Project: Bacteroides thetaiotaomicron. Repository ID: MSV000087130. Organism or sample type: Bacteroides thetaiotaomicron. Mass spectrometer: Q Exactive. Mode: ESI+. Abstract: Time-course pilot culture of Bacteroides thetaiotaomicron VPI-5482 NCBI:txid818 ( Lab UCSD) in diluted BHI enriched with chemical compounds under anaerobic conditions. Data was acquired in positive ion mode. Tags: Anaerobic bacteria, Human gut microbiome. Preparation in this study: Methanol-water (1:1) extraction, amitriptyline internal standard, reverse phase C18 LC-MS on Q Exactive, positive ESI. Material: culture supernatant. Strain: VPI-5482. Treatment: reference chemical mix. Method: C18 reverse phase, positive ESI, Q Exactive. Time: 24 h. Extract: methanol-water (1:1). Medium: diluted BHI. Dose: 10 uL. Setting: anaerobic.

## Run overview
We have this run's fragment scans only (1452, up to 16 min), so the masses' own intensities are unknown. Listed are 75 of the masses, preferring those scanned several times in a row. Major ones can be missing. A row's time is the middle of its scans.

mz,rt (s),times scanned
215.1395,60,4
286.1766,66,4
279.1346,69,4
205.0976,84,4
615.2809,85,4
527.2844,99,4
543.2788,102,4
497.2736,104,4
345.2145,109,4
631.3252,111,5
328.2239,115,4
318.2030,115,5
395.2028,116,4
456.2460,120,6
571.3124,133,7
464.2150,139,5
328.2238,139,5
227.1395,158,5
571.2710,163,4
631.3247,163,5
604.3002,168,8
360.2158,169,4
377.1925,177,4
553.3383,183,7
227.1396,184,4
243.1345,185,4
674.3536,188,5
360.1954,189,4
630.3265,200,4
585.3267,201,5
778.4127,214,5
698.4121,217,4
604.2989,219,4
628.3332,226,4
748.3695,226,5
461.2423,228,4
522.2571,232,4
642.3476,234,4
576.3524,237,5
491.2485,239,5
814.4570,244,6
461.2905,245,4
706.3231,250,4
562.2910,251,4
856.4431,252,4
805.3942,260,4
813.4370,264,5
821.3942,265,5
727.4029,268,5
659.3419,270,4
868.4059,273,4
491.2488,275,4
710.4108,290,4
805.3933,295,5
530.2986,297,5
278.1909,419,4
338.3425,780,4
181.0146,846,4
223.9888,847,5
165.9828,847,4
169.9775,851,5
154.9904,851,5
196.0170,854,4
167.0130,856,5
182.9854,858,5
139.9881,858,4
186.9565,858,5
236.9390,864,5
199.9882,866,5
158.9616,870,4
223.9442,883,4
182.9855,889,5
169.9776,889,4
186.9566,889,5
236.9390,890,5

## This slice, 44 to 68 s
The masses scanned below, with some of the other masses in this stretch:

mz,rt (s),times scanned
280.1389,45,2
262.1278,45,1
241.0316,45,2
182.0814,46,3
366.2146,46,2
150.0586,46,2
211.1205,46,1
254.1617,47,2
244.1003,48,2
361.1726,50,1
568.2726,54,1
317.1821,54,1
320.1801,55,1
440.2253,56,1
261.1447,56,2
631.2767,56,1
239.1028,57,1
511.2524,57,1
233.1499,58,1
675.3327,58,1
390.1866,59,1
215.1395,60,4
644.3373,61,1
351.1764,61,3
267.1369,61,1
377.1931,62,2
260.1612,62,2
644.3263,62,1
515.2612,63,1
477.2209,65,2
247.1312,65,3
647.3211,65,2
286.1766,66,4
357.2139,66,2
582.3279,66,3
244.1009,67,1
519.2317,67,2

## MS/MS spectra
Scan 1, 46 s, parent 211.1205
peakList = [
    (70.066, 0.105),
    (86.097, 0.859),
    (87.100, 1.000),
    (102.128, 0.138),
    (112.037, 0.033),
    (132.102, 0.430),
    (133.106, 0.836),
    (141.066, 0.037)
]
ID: Low-mass fragments fit 132.102 C6H14NO2+, 102.128 C6H16N+, 86.097 C5H12N+, 70.066 C4H8N+.

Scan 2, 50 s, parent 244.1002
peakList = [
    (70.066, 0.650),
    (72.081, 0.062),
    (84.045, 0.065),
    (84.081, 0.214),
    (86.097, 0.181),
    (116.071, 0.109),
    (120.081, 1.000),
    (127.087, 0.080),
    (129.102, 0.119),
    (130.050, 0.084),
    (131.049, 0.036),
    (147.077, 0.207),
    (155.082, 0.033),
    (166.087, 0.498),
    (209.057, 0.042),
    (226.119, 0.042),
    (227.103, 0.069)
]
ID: Low-mass fragments fit 166.087 C9H12NO2+, 147.077 C5H11N2O3+, 130.050 C5H8NO3+, 120.081 C8H10N+, 116.071 C5H10NO2+, 86.097 C5H12N+, 84.081 C5H10N+, 84.045 C4H6NO+, 72.081 C4H10N+, 70.066 C4H8N+. Formula candidates: C11H18NO3S+ 0.36.

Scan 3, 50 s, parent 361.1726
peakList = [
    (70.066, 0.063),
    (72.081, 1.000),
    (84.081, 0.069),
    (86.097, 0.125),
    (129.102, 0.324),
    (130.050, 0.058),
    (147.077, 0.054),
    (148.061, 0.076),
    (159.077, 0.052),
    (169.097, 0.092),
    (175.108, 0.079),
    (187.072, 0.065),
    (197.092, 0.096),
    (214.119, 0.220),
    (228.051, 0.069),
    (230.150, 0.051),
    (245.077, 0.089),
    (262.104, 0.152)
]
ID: Tentatively Val-Asn-Glu, CC(C)C(N)C(=O)NC(CC(N)=O)C(=O)NC(CCC(=O)O)C(=O)O or a related isomer (C14H24N4O7, [M+H]+).
Peak formulas, by exact mass: m/z 70.066 C4H8N+ | m/z 72.081 C4H10N+ | m/z 84.081 C5H10N+ | m/z 86.097 C5H12N+ | m/z 129.102 C6H13N2O+ | m/z 130.050 C5H8NO3+ | m/z 147.077 C5H11N2O3+ | m/z 148.061 C5H10NO4+ | m/z 159.077 C6H11N2O3+ | m/z 169.097 C8H13N2O2+ (loss of C6H12N2O5) | m/z 175.108 C7H15N2O3+ (loss of C7H10N2O4) | m/z 187.072 C7H11N2O4+ (loss of C7H14N2O3) | m/z 197.092 C9H13N2O3+ (loss of C5H12N2O4) | m/z 214.119 C9H16N3O3+ (loss of C5H9NO4) | m/z 228.051 C9H10NO6+ (loss of C5H15N3O) | m/z 230.150 C10H20N3O3+ (loss of C4H5NO4) | m/z 245.077 C9H13N2O6+ (loss of C5H12N2O) | m/z 262.104 C9H16N3O6+ (loss of C5H9NO)

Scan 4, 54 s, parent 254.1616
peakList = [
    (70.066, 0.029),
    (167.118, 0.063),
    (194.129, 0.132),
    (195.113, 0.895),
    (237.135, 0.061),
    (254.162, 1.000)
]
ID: Tentatively Verpacamide A, NC(N)=NCCCC1NC(=O)C2CCCN2C1=O or a related isomer (C11H19N5O2, [M+H]+). Likely class: Carboxylic acids and derivatives.
Peak formulas, by exact mass: m/z 167.118 C9H15N2O+ (loss of C2H5N3O) | m/z 194.129 C10H16N3O+ (loss of CH4N2O) | m/z 195.113 C10H15N2O2+ (loss of CH5N3) | m/z 237.135 C11H17N4O2+ (loss of NH3) | m/z 254.162 C11H20N5O2+ (precursor)

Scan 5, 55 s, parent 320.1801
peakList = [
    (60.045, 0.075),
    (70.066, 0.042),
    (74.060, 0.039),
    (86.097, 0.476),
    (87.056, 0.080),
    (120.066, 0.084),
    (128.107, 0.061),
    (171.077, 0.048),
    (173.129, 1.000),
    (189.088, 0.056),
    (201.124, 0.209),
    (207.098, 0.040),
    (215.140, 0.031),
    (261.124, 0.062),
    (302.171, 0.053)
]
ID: Low-mass fragments fit 173.129 C8H17N2O2+, 128.107 C7H14NO+, 120.066 C4H10NO3+, 87.056 C3H7N2O+, 86.097 C5H12N+, 60.045 C2H6NO+.

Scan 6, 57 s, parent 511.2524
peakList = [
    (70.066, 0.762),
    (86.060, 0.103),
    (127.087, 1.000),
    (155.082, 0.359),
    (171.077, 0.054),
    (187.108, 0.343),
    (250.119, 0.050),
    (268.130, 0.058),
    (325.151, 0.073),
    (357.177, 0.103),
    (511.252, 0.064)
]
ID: Tentatively CC(NC(=O)C1CCCN1C(=O)CNC(=O)C1CC(O)CN1C(=O)C1CCCN1C(=O)CN)C(=O)O or a related isomer (C22H34N6O8, [M+H]+). Likely class: Polypeptides.
Peak formulas, by exact mass: m/z 70.066 C4H8N+ | m/z 86.060 C4H8NO+ | m/z 127.087 C6H11N2O+ | m/z 155.082 C7H11N2O2+ | m/z 171.077 C7H11N2O3+ | m/z 187.108 C8H15N2O3+ | m/z 250.119 C12H16N3O3+ | m/z 268.130 C12H18N3O4+ | m/z 325.151 C14H21N4O5+ (loss of C8H14N2O3) | m/z 357.177 C15H25N4O6+ (loss of C7H10N2O2) | m/z 511.252 C22H35N6O8+ (precursor)

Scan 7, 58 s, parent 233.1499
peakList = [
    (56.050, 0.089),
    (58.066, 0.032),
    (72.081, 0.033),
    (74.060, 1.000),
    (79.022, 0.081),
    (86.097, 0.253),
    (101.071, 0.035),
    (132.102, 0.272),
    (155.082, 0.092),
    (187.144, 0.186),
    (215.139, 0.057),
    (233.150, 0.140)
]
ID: Ion C10H21N2O4+, likely [M+H]+ of C10H20N2O4; structure open. Likely class: Carboxylic acids and derivatives.
Peak formulas, by exact mass: m/z 56.050 C3H6N+ (loss of C7H15NO4) | m/z 74.060 C3H8NO+ (loss of C7H13NO3) | m/z 86.097 C5H12N+ (loss of C5H9NO4) | m/z 132.102 C6H14NO2+ (loss of C4H7NO2) | m/z 155.082 C7H11N2O2+ | m/z 187.144 C9H19N2O2+ (loss of CH2O2) | m/z 215.139 C10H19N2O3+ (loss of H2O) | m/z 233.150 C10H21N2O4+ (precursor)

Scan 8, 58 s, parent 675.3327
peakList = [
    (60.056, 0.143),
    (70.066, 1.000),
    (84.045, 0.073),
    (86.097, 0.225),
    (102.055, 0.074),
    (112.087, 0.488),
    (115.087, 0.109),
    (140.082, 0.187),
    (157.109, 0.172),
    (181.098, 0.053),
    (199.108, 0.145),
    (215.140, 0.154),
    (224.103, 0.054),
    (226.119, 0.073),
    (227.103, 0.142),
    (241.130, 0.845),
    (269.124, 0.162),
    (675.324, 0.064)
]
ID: Tentatively CC(C)CC(NC(=O)C(CCC(=O)O)NC(=O)C(N)CCCN=C(N)N)C(=O)NC(CCC(=O)O)C(=O)NC(CCC(=O)O)C(=O)O or a related isomer (C27H46N8O12, [M+H]+). Likely class: Polypeptides.
Peak formulas, by exact mass: m/z 70.066 C4H8N+ | m/z 84.045 C4H6NO+ | m/z 86.097 C5H12N+ | m/z 102.055 C4H8NO2+ | m/z 112.087 C5H10N3+ | m/z 115.087 C5H11N2O+ | m/z 140.082 C6H10N3O+ | m/z 157.109 C6H13N4O+ | m/z 181.098 C9H13N2O2+ | m/z 199.108 C9H15N2O3+ | m/z 215.140 C10H19N2O3+ | m/z 224.103 C10H14N3O3+ | m/z 226.119 C10H16N3O3+ | m/z 227.103 C10H15N2O4+ | m/z 241.130 C10H17N4O3+ | m/z 675.324 C27H47N8O12+ (precursor)

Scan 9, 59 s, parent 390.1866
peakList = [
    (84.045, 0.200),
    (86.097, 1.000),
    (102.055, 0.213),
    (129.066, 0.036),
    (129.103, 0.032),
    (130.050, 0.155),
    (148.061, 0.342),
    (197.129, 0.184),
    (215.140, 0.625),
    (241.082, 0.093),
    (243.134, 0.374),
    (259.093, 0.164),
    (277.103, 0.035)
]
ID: Tentatively Leu-Glu-Glu, CC(C)CC(N)C(=O)NC(CCC(=O)O)C(=O)NC(CCC(=O)O)C(=O)O or a related isomer (C16H27N3O8, [M+H]+). Likely class: Polypeptides.
Ranked candidates for C16H27N3O8 [M+H]+: Leu-Glu-Glu, CC(C)CC(N)C(=O)NC(CCC(=O)O)C(=O)NC(CCC(=O)O)C(=O)O, p=40% | Ile-Glu-Glu, CCC(C)C(N)C(=O)NC(CCC(=O)O)C(=O)NC(CCC(=O)O)C(=O)O, p=6% | none of these, p=54%
Peak formulas, by exact mass: m/z 84.045 C4H6NO+ | m/z 86.097 C5H12N+ | m/z 102.055 C4H8NO2+ | m/z 130.050 C5H8NO3+ | m/z 148.061 C5H10NO4+ | m/z 197.129 C10H17N2O2+ (loss of C6H11NO6) | m/z 215.140 C10H19N2O3+ (loss of C6H9NO5) | m/z 241.082 C10H13N2O5+ (loss of C6H15NO3) | m/z 243.134 C11H19N2O4+ (loss of C5H9NO4) | m/z 259.093 C10H15N2O6+ (loss of C6H13NO2)

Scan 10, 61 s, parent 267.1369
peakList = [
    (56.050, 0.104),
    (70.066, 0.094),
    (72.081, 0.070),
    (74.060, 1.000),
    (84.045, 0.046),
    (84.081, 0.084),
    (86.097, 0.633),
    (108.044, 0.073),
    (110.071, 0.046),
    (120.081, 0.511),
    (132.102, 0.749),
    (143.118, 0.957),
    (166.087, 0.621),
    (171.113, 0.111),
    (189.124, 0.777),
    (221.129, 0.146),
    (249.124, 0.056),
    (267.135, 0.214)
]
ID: Ion formula probably C13H19N2O4+.
Peak formulas, by exact mass: m/z 56.050 C3H6N+ | m/z 70.066 C4H8N+ (loss of C9H11NO4) | m/z 72.081 C4H10N+ (loss of C9H9NO4) | m/z 74.060 C3H8NO+ (loss of C10H11NO3) | m/z 84.045 C4H6NO+ (loss of C9H13NO3) | m/z 84.081 C5H10N+ (loss of C8H9NO4) | m/z 86.097 C5H12N+ (loss of C8H7NO4) | m/z 108.044 C6H6NO+ (loss of C7H13NO3) | m/z 120.081 C8H10N+ (loss of C5H9NO4) | m/z 132.102 C6H14NO2+ (loss of C7H5NO2) | m/z 143.118 C7H15N2O+ (loss of C6H4O3) | m/z 166.087 C9H12NO2+ (loss of C4H7NO2) | m/z 171.113 C8H15N2O2+ (loss of C5H4O2) | m/z 221.129 C12H17N2O2+ (loss of CH2O2) | m/z 249.124 C13H17N2O3+ (loss of H2O) | m/z 267.135 C13H19N2O4+ (precursor)

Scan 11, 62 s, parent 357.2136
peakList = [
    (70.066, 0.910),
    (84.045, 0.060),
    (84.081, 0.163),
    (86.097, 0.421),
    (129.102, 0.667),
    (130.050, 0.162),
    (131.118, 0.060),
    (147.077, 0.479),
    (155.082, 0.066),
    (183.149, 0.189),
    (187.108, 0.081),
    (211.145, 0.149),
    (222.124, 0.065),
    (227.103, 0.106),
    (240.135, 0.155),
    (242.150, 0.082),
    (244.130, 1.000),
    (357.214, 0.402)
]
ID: Ion C16H29N4O5+, likely [M+H]+ of C16H28N4O5; structure open.
Ranked candidates for C16H28N4O5 [M+H]+: Leu-Pro-Gln, CC(C)CC(N)C(=O)N1CCCC1C(=O)NC(CCC(N)=O)C(=O)O, p=15% | Ile-Pro-Gln, CCC(C)C(N)C(=O)N1CCCC1C(=O)NC(CCC(N)=O)C(=O)O, p=12% | none of these, p=73%
Peak formulas, by exact mass: m/z 70.066 C4H8N+ | m/z 84.045 C4H6NO+ | m/z 84.081 C5H10N+ | m/z 86.097 C5H12N+ | m/z 129.102 C6H13N2O+ | m/z 130.050 C5H8NO3+ | m/z 131.118 C6H15N2O+ | m/z 147.077 C5H11N2O3+ | m/z 155.082 C7H11N2O2+ | m/z 183.149 C10H19N2O+ (loss of C6H10N2O4) | m/z 187.108 C8H15N2O3+ (loss of C8H14N2O2) | m/z 211.145 C11H19N2O2+ (loss of C5H10N2O3) | m/z 222.124 C11H16N3O2+ (loss of C5H13NO3) | m/z 227.103 C10H15N2O4+ (loss of C6H14N2O) | m/z 240.135 C11H18N3O3+ (loss of C5H11NO2) | m/z 242.150 C11H20N3O3+ (loss of C5H9NO2) | m/z 244.130 C10H18N3O4+ (loss of C6H11NO) | m/z 357.214 C16H29N4O5+ (precursor)

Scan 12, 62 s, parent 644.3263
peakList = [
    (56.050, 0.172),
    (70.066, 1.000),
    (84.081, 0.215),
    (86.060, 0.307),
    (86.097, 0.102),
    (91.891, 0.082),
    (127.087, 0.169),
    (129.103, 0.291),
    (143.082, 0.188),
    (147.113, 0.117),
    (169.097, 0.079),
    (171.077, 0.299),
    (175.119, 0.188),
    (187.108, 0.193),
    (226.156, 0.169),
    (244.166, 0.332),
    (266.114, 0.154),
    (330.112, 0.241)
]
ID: Low-mass fragments fit 171.077 C7H11N2O3+, 147.113 C6H15N2O2+, 143.082 C6H11N2O2+, 129.103 C6H13N2O+, 127.087 C6H11N2O+, 86.097 C5H12N+, 86.060 C4H8NO+, 84.081 C5H10N+, 70.066 C4H8N+.

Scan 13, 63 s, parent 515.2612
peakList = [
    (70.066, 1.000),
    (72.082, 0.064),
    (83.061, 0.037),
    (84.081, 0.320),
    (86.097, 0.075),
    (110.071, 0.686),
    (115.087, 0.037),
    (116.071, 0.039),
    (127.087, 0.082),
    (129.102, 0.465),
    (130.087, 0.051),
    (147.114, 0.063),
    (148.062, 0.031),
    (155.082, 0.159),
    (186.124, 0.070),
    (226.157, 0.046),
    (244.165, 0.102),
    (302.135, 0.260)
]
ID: Low-mass fragments fit 155.082 C7H11N2O2+, 147.114 C6H15N2O2+, 129.102 C6H13N2O+, 127.087 C6H11N2O+, 110.071 C5H8N3+, 86.097 C5H12N+, 84.081 C5H10N+, 70.066 C4H8N+.

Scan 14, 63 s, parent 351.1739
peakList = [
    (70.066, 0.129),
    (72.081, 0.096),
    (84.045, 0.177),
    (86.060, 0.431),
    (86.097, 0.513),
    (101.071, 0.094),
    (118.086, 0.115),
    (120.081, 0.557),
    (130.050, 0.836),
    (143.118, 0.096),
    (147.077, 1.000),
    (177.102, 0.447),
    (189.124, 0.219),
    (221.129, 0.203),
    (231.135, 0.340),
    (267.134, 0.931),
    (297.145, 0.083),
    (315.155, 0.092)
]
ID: Low-mass fragments fit 147.077 C5H11N2O3+, 143.118 C7H15N2O+, 130.050 C5H8NO3+, 120.081 C8H10N+, 118.086 C5H12NO2+, 101.071 C4H9N2O+, 86.097 C5H12N+, 86.060 C4H8NO+, 84.045 C4H6NO+, 72.081 C4H10N+, 70.066 C4H8N+.

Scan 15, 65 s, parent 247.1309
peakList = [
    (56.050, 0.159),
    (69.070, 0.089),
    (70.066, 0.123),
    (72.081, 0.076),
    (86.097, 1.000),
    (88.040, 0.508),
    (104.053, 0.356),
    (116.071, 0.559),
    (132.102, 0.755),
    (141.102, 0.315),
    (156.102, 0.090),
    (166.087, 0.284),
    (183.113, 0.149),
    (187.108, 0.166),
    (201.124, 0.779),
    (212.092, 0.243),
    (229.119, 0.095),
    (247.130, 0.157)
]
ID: Low-mass fragments fit 156.102 C8H14NO2+, 141.102 C7H13N2O+, 132.102 C6H14NO2+, 116.071 C5H10NO2+, 88.040 C3H6NO2+, 86.097 C5H12N+, 72.081 C4H10N+, 70.066 C4H8N+, 69.070 C5H9+, 56.050 C3H6N+.

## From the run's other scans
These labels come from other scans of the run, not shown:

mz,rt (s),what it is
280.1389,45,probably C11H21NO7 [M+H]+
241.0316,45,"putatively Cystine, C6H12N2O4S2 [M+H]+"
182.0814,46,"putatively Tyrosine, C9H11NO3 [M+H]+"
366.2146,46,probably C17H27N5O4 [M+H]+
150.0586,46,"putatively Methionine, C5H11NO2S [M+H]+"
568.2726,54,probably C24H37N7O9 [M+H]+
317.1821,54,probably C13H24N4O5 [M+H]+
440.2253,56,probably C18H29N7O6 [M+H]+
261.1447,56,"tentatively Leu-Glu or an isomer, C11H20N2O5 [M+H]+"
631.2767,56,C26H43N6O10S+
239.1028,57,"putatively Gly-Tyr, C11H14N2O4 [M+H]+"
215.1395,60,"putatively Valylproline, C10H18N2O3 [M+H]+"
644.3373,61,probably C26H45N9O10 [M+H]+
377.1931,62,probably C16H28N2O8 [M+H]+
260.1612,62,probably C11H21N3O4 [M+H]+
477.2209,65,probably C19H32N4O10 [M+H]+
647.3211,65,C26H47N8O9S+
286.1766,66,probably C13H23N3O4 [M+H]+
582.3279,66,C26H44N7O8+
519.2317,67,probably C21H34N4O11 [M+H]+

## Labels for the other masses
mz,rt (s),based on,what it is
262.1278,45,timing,probably [M+H-H2O]+ of the molecule that gives 280.1389 (C11H21NO7)
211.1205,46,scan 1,unlabelled
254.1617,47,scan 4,"tentatively Verpacamide A or an isomer, C11H19N5O2 [M+H]+"
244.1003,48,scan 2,unlabelled
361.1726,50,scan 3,"tentatively Val-Asn-Glu or an isomer, C14H24N4O7 [M+H]+"
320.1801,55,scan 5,unlabelled
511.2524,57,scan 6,"tentatively CC(NC(=O)C1CCCN1C(=O)CNC(=O)C1CC(O)CN1C(=O)C1CCCN1C(=O)CN)C(=O)O or an isomer, C22H34N6O8 [M+H]+"
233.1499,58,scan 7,probably C10H20N2O4 [M+H]+
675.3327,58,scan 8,"tentatively CC(C)CC(NC(=O)C(CCC(=O)O)NC(=O)C(N)CCCN=C(N)N)C(=O)NC(CCC(=O)O)C(=O)NC(CCC(=O)O)C(=O)O or an isomer, C27H46N8O12 [M+H]+"
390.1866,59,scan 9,"tentatively Leu-Glu-Glu or an isomer, C16H27N3O8 [M+H]+"
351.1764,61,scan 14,unlabelled
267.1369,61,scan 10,tentatively C13H19N2O4+
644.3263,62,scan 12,unlabelled
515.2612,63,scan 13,unlabelled
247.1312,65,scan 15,unlabelled
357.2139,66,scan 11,probably C16H28N4O5 [M+H]+
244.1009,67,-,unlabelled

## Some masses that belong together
- At 45 s, 2 masses probably come from one molecule, C11H21NO7: 280.1389 [M+H]+ and 262.1278 [M+H-H2O]+.